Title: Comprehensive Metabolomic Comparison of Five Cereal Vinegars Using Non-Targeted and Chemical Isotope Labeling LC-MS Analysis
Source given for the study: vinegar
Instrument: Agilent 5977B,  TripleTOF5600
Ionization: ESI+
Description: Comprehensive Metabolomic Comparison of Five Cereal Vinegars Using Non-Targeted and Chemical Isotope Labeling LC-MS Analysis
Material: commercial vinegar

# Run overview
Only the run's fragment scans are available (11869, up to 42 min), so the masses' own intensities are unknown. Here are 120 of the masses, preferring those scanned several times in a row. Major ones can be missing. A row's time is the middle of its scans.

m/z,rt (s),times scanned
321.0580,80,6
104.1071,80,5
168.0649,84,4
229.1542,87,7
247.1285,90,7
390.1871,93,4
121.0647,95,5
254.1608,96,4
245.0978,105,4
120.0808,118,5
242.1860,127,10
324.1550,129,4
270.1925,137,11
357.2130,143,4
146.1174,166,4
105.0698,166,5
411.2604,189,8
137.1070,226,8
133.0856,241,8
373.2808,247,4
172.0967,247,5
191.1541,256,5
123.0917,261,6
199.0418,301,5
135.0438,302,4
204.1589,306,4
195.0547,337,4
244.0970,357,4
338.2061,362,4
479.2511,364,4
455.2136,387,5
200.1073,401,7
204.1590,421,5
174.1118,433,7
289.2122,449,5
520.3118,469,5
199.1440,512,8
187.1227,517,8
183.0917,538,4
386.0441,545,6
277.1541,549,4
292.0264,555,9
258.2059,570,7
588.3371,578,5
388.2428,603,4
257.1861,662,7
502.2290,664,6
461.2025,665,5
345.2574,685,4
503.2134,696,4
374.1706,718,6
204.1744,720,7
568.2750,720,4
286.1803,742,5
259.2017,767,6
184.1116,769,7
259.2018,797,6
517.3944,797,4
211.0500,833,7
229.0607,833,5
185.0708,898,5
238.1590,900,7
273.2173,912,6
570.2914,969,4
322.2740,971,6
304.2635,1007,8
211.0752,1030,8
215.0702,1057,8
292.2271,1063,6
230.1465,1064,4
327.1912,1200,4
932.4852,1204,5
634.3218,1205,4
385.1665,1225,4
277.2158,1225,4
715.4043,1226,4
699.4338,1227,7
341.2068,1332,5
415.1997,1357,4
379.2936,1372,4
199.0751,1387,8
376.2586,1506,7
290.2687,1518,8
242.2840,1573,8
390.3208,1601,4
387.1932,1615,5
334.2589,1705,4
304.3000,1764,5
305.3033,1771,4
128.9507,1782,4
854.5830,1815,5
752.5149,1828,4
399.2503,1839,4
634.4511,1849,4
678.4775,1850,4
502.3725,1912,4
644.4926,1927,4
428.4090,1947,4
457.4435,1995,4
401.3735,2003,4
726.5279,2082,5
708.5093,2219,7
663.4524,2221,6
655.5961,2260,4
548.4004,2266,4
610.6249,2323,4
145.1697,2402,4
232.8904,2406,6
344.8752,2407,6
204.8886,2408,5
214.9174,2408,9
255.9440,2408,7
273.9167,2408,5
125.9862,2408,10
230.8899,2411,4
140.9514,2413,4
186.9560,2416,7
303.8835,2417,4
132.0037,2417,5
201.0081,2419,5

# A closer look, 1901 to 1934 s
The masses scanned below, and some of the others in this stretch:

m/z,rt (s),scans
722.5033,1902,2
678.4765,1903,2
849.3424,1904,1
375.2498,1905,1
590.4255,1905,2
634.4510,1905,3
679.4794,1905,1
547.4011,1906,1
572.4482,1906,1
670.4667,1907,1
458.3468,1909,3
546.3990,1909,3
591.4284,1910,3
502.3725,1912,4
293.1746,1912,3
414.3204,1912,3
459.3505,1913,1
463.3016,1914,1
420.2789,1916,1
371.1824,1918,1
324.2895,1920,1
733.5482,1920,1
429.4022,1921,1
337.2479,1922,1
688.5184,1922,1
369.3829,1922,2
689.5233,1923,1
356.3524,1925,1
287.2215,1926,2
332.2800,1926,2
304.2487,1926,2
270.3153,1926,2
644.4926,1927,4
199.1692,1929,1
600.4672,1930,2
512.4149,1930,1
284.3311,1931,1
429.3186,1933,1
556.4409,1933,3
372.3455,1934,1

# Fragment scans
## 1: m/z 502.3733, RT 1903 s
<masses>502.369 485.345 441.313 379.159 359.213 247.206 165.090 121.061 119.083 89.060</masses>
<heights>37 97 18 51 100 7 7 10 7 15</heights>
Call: Tentative composition C27H52NO7+. This scan alone may not settle the call.

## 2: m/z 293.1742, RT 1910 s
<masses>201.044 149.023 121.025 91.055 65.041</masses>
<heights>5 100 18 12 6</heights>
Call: Tentatively 2-nonoxycarbonylbenzoic acid, CCCCCCCCCOC(=O)c1ccccc1C(=O)O or a related isomer (C17H24O4, [M+H]+). Confidence 0.51. Likely class: Benzene and substituted derivatives.
Assigned peaks: 149.023 = C8H5O3+ loss of C9H20O; 91.055 = C7H7+
Ranked candidates for C17H24O4 [M+H]+: 9% 2-nonoxycarbonylbenzoic acid, CCCCCCCCCOC(=O)c1ccccc1C(=O)O; 8% monoisononyl phthalate, CC(C)CCCCCCOC(=O)c1ccccc1C(=O)O; 83% none of these

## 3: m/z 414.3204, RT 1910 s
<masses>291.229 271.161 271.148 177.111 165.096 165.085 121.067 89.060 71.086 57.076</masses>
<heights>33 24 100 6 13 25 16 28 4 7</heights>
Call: Ion formula C23H44NO5+; adduct and structure open. This scan alone may not settle the call. Much of the strong signal is not assigned to this ion.

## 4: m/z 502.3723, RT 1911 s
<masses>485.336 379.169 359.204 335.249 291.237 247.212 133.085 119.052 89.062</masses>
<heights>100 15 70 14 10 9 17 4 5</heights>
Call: Tentative composition C27H52NO7+.

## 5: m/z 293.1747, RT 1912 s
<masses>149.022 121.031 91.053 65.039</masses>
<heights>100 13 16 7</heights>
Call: Tentative composition C17H25O4+. This spectrum alone may not be enough to confirm it.

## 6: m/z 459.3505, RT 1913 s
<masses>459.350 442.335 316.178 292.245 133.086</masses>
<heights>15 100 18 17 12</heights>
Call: Tentative composition C25H48NO6+. What was isolated is the M+1 isotope of that ion.

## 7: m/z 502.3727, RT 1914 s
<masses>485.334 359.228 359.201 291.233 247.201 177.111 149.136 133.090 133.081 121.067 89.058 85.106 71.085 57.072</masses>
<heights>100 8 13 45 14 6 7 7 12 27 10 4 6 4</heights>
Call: C27H52NO7+; most likely C27H48O7 as [M+NH4]+. No structure assigned.

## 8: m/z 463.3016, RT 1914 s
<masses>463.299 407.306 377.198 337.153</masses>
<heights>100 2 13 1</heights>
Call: Tentative composition C25H44NaO6+. Another ion of the same compound would help confirm this.

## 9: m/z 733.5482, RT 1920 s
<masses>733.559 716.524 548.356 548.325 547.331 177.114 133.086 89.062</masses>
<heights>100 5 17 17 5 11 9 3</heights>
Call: Losses from the precursor: NH3 to 716.524. Ranked ion formulas (unconfirmed): C39H78N2O8P+ 0.15.

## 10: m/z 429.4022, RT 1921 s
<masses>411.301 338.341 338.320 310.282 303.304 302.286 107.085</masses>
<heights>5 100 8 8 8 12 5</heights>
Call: Losses from the precursor: C3H9NO2 to 338.341. Ranked ion formulas (unconfirmed): C25H53N2O3+ 0.28.

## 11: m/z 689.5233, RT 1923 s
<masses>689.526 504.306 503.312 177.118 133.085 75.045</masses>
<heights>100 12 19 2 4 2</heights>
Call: Tentative composition C34H74NO12+. What was isolated is the M+1 isotope of that ion.

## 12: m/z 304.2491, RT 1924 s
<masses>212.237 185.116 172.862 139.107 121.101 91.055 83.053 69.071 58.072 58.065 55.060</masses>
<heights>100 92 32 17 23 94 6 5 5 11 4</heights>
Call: Tentative composition C16H34NO4+. This scan alone may not settle the call. Confidence 0.50.
Assigned peaks: 212.237 = C14H30N+ loss of C2H4O4; 121.101 = C9H13+; 91.055 = C7H7+; 69.071 = C5H9+

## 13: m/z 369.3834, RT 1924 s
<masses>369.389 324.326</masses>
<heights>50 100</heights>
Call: Losses from the precursor: C2H7N to 324.326. Ranked ion formulas (unconfirmed): C23H49N2O+ 0.78. If right, neutral C23H48N2O, [M+H]+.

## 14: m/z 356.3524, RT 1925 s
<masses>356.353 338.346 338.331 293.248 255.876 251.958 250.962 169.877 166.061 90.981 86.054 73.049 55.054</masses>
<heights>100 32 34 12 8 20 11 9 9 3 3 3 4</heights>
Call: Tentative composition C22H46NO2+.

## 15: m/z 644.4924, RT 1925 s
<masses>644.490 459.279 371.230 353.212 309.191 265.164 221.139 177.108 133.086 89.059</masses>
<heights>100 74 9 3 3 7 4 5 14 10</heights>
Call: Tentative composition C32H70NO11+. Confidence 0.72.
Assigned peaks: 644.490 = C32H70NO11+ precursor; 459.279 = C20H43O11+ loss of C12H27N; 371.230 = C16H35O9+; 309.191 = C14H29O7+; 265.164 = C12H25O6+; 221.139 = C10H21O5+; 133.086 = C6H13O3+; 89.059 = C4H9O2+
Ranked candidates for C32H66O11 [M+NH4]+: 35% CCCCCCCCCCCCOCCOCCOCCOCCOCCOCCOCCOCCOCCOCCO; 6% CC(C)CC(C)CC(CC(C)C)OCCOCCOCCOCCOCCOCCOCCOCCOCCOCCO; 59% none of these

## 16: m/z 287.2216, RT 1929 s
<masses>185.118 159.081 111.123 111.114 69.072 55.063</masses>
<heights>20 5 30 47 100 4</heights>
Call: [M+H]+ of C16H30O4; best candidate, uncertain: 2,2,4-Trimethyl-1,3-pentadienol diisobutyrate, CC(C)C(=O)OCC(C)(C)C(OC(=O)C(C)C)C(C)C. Much of the strong signal is not assigned to this ion.

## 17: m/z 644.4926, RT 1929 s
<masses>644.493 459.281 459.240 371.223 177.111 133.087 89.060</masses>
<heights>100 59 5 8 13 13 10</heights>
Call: Tentative composition C32H70NO11+. This scan alone may not settle the call. Confidence 0.70.
Assigned peaks: 644.493 = C32H70NO11+ precursor; 459.281 = C20H43O11+ loss of C12H27N; 89.060 = C4H9O2+
Ranked candidates for C32H66O11 [M+NH4]+: 22% CCCCCCCCCCCCOCCOCCOCCOCCOCCOCCOCCOCCOCCOCCO; 4% CC(C)CC(C)CC(CC(C)C)OCCOCCOCCOCCOCCOCCOCCOCCOCCOCCO; 74% none of these

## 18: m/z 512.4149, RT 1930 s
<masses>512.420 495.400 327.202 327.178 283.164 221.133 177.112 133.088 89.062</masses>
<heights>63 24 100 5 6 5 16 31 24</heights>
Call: Ion formula C26H58NO8+; adduct and structure open. Confidence 0.99.
Assigned peaks: 512.420 = C26H58NO8+ precursor; 327.202 = C14H31O8+ loss of C12H27N; 177.112 = C8H17O4+

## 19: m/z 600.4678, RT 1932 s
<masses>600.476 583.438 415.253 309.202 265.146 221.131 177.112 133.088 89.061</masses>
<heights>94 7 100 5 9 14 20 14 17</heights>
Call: By mass alone: 89.061 C4H9O2+. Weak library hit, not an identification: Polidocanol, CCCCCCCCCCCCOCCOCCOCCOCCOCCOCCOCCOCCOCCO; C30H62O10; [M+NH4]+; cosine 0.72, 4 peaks.

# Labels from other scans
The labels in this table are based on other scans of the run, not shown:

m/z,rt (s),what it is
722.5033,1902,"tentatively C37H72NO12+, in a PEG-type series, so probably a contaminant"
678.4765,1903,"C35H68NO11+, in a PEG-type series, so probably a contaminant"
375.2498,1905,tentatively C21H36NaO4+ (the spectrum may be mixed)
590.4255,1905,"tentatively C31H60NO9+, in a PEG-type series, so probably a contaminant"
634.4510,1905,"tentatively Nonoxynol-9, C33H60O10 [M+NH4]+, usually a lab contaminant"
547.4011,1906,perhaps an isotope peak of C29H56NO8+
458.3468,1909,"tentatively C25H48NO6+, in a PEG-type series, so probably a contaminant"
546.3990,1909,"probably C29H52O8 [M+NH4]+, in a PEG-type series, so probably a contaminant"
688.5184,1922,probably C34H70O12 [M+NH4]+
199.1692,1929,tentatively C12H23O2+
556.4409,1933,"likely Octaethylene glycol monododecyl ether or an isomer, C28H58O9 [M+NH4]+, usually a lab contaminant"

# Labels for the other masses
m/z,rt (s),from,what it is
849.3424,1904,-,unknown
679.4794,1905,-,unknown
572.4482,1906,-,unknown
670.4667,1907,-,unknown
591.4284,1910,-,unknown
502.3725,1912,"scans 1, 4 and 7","probably C27H48O7 [M+NH4]+, in a PEG-type series, so probably a contaminant"
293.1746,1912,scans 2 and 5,"tentatively 2-nonoxycarbonylbenzoic acid or an isomer, C17H24O4 [M+H]+, usually a lab contaminant"
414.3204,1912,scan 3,"probably C23H44NO5+ (the spectrum may be mixed), in a PEG-type series, so probably a contaminant"
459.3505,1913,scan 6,perhaps an isotope peak of C25H48NO6+
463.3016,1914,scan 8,tentatively C25H44NaO6+
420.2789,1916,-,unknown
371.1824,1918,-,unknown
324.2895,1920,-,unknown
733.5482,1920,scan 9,unknown
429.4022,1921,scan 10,unknown
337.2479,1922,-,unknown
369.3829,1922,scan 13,unknown
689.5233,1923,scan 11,perhaps an isotope peak of C34H74NO12+
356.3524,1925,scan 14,tentatively C22H46NO2+
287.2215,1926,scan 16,"tentatively 2,2,4-Trimethyl-1,3-pentadienol diisobutyrate, C16H30O4 [M+H]+ (the spectrum may be mixed), usually a lab contaminant"
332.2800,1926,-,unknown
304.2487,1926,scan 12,tentatively C16H34NO4+
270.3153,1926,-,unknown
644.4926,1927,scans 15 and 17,tentatively C32H70NO11+
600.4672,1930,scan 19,unknown
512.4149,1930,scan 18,C26H58NO8+
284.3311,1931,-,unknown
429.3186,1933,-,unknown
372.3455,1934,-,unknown